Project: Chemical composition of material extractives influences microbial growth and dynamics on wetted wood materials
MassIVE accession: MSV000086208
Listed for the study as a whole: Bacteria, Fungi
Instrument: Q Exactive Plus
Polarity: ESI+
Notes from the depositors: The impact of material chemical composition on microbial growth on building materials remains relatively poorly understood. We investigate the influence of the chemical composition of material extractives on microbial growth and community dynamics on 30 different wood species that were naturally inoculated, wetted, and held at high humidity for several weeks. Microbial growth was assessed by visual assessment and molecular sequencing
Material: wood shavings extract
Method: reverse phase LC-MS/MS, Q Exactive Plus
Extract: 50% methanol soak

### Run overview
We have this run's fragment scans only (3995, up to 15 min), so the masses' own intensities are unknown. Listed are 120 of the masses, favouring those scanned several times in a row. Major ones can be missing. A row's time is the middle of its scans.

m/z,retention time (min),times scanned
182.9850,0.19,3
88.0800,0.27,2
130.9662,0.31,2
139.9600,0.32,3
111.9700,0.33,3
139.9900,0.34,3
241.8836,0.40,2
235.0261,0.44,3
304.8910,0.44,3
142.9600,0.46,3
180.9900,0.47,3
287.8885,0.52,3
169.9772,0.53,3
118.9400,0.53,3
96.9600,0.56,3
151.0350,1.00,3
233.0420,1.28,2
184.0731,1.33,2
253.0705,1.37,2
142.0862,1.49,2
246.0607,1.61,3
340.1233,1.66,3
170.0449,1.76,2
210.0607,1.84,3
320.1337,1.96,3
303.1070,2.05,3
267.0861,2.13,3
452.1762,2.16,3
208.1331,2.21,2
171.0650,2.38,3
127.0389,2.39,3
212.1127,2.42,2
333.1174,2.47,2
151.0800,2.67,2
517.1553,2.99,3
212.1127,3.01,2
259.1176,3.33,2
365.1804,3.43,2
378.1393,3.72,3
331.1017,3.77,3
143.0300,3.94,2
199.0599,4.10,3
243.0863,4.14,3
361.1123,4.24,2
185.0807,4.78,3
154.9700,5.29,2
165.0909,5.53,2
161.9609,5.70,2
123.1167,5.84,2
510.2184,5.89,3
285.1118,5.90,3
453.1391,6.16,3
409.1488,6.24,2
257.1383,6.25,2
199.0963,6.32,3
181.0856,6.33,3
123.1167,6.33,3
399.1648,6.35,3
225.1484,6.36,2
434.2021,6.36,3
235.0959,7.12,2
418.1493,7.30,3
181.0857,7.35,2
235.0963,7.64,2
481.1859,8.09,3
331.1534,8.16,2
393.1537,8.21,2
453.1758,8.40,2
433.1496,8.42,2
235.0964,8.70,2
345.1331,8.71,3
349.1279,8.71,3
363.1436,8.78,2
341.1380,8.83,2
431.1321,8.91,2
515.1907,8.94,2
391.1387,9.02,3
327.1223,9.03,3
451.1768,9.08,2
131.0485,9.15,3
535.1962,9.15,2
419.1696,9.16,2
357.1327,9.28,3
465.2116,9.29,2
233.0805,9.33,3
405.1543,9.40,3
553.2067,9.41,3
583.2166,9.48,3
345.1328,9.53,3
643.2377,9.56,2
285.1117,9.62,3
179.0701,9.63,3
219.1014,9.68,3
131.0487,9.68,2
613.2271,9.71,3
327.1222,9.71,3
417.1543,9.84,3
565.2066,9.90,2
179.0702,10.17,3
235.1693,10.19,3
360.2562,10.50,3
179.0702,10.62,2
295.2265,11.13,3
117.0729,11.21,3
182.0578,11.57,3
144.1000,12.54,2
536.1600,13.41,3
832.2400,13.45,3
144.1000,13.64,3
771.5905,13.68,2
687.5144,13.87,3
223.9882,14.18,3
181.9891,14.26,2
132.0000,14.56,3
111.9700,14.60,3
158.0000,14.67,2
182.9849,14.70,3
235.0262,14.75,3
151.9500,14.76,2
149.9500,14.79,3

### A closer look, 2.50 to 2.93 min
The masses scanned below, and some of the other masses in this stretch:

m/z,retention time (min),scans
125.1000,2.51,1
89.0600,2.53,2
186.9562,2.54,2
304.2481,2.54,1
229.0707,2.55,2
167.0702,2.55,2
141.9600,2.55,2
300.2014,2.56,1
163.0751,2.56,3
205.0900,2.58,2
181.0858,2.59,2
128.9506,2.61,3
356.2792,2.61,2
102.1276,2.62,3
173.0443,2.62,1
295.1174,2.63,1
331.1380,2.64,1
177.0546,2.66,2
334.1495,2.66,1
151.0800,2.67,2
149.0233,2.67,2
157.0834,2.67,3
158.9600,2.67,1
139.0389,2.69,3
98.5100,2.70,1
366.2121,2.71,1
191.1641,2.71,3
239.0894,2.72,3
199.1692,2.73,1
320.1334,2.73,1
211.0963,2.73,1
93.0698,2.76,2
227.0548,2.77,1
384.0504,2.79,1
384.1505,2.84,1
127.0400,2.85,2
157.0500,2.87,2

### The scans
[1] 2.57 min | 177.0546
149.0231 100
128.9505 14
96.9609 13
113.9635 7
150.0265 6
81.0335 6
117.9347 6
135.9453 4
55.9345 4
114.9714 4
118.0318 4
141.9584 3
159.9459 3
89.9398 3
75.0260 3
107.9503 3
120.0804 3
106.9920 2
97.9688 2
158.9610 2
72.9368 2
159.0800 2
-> [M+H-H2O]+ of C10H10O4; probably Monoethyl phthalate, CCOC(=O)c1ccccc1C(=O)O or a near isomer. (p = 0.78).
Chance of each structure for C10H10O4 [M+H-H2O]+:
- 0.26 Monoethyl phthalate, CCOC(=O)c1ccccc1C(=O)O
- 0.74 none of these

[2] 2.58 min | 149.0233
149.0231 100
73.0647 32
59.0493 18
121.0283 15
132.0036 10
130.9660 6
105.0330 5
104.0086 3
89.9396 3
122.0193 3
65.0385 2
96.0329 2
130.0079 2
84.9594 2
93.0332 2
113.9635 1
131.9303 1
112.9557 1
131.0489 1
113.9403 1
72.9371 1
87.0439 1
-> Tentative composition C8H5O3+. A better scan would help confirm this.

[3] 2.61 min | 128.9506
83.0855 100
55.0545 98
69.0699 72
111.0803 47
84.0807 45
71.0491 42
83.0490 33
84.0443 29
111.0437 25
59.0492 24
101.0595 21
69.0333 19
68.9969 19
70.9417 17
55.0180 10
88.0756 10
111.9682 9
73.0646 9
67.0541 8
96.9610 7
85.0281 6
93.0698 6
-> No annotation.

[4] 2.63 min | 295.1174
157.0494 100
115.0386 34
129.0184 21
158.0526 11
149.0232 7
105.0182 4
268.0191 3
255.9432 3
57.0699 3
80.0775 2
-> Ranked ion formulas (unconfirmed): C15H19O6+ 0.88. The first would be C15H18O6 as [M+H]+. If C15H19O6+: fragment formulas: 157.0494 C7H9O4+, 149.0232 C8H5O3+, 129.0184 C5H5O4+, 115.0386 C5H7O3+, 105.0182 C3H5O4+.

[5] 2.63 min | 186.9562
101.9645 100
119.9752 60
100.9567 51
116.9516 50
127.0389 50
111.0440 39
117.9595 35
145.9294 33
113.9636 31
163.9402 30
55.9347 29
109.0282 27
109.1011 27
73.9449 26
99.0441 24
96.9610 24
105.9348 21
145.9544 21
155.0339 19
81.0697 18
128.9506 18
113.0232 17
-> Likely inorganic or metal-containing ion. (p = 0.80)

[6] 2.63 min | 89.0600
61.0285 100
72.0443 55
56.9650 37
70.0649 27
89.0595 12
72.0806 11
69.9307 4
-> Mass differences fit C2H4 to 61.0285. By mass alone: 61.0285 C2H5O2+.

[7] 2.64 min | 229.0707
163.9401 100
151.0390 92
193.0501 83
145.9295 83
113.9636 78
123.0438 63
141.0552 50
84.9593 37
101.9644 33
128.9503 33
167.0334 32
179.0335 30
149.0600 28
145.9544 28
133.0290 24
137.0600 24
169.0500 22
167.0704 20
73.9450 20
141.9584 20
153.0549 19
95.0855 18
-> Assigned product ions: 193.0501 C10H9O4+, 151.0390 C8H7O3+, 141.0552 C7H9O3+, 123.0438 C7H7O2+. Tentative composition C10H13O6+.

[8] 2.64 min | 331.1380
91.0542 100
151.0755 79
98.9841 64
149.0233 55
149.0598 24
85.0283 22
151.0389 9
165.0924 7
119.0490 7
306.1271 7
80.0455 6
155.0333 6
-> Ranked ion formulas (unconfirmed): C13H24NaO8+ 0.17. Mass differences fit C6H12O6 to 151.0755. By mass alone: 91.0542 C7H7+, 85.0283 C4H5O2+.

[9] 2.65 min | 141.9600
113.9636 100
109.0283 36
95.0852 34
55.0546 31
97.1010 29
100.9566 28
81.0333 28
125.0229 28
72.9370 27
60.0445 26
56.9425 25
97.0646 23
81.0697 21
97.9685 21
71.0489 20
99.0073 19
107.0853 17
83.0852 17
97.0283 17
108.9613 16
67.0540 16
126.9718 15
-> Unknown.

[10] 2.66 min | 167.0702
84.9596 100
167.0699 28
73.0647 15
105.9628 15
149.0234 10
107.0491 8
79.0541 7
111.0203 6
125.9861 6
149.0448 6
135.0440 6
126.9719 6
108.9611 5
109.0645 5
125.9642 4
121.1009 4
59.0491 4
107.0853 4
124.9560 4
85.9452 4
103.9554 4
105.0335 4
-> Fragment formulas: 135.0440 C8H7O2+, 107.0491 C7H7O+, 79.0541 C6H7+. C9H11O3+; most likely C9H10O3 as [M+H]+. No structure assigned. Some main peaks are unassigned, so the spectrum may be mixed.

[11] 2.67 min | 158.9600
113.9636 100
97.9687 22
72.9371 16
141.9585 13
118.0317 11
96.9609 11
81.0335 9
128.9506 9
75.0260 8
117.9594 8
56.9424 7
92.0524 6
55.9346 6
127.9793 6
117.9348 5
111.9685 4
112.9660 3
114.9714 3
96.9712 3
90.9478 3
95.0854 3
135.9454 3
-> Likely inorganic or metal-containing ion. (p = 0.80)

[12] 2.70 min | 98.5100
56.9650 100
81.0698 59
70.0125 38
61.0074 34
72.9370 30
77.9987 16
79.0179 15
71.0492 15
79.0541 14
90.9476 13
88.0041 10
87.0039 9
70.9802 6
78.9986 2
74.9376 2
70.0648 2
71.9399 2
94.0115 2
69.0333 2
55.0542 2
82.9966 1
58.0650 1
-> Unassigned.

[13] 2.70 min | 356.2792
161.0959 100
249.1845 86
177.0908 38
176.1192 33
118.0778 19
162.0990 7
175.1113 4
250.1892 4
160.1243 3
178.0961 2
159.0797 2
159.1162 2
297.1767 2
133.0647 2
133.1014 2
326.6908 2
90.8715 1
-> Assigned ions: 177.0908 C11H13O2+, 161.0959 C11H13O+. [M+NH4]+ of C20H34O4; best candidate, uncertain: 1,4-bis(2-tert-butylperoxypropan-2-yl)benzene, CC(C)(C)OOC(C)(C)c1ccc(C(C)(C)OOC(C)(C)C)cc1. (p = 0.57).
Chance of each structure for C20H34O4 [M+NH4]+:
- 0.57 1,4-bis(2-tert-butylperoxypropan-2-yl)benzene, CC(C)(C)OOC(C)(C)c1ccc(C(C)(C)OOC(C)(C)C)cc1
- 0.43 none of these

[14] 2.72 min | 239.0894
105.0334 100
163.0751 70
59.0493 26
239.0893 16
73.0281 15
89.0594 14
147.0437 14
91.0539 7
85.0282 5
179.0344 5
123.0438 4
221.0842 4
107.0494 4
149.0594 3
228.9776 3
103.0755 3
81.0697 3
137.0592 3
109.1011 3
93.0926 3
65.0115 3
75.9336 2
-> [M+Na]+ of C10H16O5; best candidate, uncertain: Lactone G (AA-DEG), O=C1CCCCC(=O)OCCOCCO1. This ion alone may not settle the call. (p = 0.58)

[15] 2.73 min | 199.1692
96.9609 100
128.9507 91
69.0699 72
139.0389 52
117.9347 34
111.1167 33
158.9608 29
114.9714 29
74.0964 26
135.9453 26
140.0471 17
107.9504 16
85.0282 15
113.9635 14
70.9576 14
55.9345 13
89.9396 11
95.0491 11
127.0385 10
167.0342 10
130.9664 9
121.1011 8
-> C12H23O2+; most likely C12H22O2 as [M+H]+. No structure assigned. Some main peaks are unassigned, so the spectrum may be mixed.

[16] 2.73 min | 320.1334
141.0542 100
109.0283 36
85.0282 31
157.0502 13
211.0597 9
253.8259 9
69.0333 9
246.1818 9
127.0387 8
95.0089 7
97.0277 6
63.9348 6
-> Fragments: 211.0597 C10H11O5+, 157.0502 C7H9O4+, 141.0542 C7H9O3+, 109.0283 C6H5O2+, 85.0282 C4H5O2+, 69.0333 C4H5O+. C13H22NO8+; most likely C13H18O8 as [M+NH4]+. No structure assigned. (p = 0.96). Class: Organooxygen compounds.
Chance of each structure for C13H18O8 [M+NH4]+:
- 0.26 Methoxybenzenediol + O-Hex, COc1cc(O)ccc1OC1OC(CO)C(O)C(O)C1O
- 0.13 COc1cc(O)cc(OC2OC(CO)C(O)C(O)C2O)c1
- 0.12 Tachioside, COc1cc(OC2OC(CO)C(O)C(O)C2O)ccc1O
- 0.07 COc1ccc(O)c(OC2OC(CO)C(O)C(O)C2O)c1
- 0.06 COc1c(O)cccc1OC1OC(CO)C(O)C(O)C1O
- 0.36 none of these

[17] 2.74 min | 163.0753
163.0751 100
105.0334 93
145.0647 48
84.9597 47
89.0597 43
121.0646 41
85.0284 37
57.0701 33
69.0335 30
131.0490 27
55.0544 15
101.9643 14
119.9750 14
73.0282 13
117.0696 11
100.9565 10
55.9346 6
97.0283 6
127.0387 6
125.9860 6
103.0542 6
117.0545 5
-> Peaks explained: 145.0647 C10H9O+, 121.0646 C8H9O+, 105.0334 C7H5O+. C10H11O2+; most likely C10H10O2 as [M+H]+. No structure assigned. (p = 0.77).
Chance of each structure for C10H10O2 [M+H]+:
- 0.17 Benzoylacetone, CC(=O)CC(=O)c1ccccc1
- 0.83 none of these

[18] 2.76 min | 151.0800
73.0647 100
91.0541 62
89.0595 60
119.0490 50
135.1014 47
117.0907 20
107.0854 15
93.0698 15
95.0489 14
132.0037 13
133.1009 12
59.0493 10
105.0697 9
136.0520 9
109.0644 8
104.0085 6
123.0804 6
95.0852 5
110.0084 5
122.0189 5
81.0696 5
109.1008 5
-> By mass alone: 89.0595 C4H9O2+, 59.0493 C3H7O+.

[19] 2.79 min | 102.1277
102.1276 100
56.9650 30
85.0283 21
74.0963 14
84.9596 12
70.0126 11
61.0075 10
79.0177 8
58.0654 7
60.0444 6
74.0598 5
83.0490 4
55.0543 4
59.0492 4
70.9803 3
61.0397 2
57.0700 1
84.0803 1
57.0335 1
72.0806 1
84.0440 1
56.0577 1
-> Composition C6H16N+; not identified further.

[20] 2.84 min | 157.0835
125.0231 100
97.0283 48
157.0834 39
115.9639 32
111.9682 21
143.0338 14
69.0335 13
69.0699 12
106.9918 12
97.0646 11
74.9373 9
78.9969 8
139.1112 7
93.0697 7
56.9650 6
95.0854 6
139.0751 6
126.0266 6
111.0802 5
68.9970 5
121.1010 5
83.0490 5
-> Tentative composition C6H14NaO3+. A better scan would help confirm this. Some main peaks are unassigned, so the spectrum may be mixed.

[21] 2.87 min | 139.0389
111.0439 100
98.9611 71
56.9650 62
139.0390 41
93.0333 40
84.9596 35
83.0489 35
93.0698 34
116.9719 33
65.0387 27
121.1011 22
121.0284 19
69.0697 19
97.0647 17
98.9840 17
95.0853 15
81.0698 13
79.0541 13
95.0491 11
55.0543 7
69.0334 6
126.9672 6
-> Fragment formulas: 111.0439 C6H7O2+, 93.0333 C6H5O+. Composition C7H7O3+; not identified further.

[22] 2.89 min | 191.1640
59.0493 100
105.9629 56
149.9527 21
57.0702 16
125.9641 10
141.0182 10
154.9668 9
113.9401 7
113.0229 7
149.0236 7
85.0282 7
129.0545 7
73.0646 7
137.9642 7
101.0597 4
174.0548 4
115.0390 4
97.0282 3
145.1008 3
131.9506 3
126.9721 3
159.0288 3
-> C10H23O3+; most likely C10H22O3 as [M+H]+. No structure assigned. (p = 0.80). Class: Organooxygen compounds.
Chance of each structure for C10H22O3 [M+H]+:
- 0.18 1-(1-butoxypropan-2-yloxy)propan-2-ol, CCCCOCC(C)OCC(C)O
- 0.05 2-(2-butoxypropoxy)propan-1-ol, CCCCOC(C)COC(C)CO
- 0.77 none of these

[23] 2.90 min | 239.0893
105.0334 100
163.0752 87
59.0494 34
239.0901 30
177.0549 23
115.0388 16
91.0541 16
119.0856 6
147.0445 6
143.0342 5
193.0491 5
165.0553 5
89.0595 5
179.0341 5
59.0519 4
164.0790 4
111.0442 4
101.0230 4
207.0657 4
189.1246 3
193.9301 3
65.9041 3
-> [M+Na]+ of C10H16O5; best candidate, uncertain: Lactone G (AA-DEG), O=C1CCCCC(=O)OCCOCCO1. This ion alone may not settle the call. (p = 0.58)

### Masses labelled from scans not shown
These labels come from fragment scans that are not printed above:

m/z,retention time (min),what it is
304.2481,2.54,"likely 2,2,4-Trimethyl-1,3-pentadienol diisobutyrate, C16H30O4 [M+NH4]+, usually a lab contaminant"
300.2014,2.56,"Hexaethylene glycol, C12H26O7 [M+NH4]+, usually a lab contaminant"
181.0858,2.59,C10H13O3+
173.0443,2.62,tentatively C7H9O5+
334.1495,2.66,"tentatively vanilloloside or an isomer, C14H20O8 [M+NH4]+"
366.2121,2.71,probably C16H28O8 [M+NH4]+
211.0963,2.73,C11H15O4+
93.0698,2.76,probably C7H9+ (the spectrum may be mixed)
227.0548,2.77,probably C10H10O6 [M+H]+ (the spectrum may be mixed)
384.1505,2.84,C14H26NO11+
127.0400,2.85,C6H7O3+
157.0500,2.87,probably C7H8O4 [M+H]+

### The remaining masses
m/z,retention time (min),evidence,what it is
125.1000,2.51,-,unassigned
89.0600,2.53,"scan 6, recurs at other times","unassigned (perhaps background, or a peak's tail)"
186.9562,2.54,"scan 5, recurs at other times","probably an inorganic or metal-containing ion (perhaps background, or a peak's tail)"
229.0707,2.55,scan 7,tentatively C10H13O6+
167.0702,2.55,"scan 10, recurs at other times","probably C9H10O3 [M+H]+ (the spectrum may be mixed) (perhaps background, or a peak's tail)"
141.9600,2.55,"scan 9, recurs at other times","unassigned (perhaps background, or a peak's tail)"
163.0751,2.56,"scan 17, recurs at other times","probably C10H10O2 [M+H]+ (perhaps background, or a peak's tail)"
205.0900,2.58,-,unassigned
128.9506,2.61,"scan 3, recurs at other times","unassigned (perhaps background, or a peak's tail)"
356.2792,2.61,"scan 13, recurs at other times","tentatively 1,4-bis(2-tert-butylperoxypropan-2-yl)benzene, C20H34O4 [M+NH4]+, usually a lab contaminant (perhaps background, or a peak's tail)"
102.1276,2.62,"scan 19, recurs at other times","probably C6H16N+ (perhaps background, or a peak's tail)"
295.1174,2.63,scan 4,unassigned
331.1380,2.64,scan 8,unassigned
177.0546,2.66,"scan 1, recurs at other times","likely Monoethyl phthalate or an isomer, C10H10O4 [M+H-H2O]+, usually a lab contaminant (perhaps background, or a peak's tail)"
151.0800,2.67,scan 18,unassigned
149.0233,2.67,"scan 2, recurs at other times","tentatively C8H5O3+ (perhaps background, or a peak's tail)"
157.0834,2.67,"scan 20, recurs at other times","tentatively C6H14NaO3+ (the spectrum may be mixed) (perhaps background, or a peak's tail)"
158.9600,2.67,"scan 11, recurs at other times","probably an inorganic or metal-containing ion (perhaps background, or a peak's tail)"
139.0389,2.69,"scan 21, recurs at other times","probably C7H7O3+ (perhaps background, or a peak's tail)"
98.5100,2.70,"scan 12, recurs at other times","unassigned (perhaps background, or a peak's tail)"
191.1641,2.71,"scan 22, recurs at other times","probably C10H22O3 [M+H]+ (perhaps background, or a peak's tail)"
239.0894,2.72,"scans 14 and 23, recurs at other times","tentatively Lactone G (AA-DEG), C10H16O5 [M+Na]+, usually a lab contaminant (perhaps background, or a peak's tail)"
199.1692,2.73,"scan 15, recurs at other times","probably C12H22O2 [M+H]+ (the spectrum may be mixed) (perhaps background, or a peak's tail)"
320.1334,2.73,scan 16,probably C13H18O8 [M+NH4]+
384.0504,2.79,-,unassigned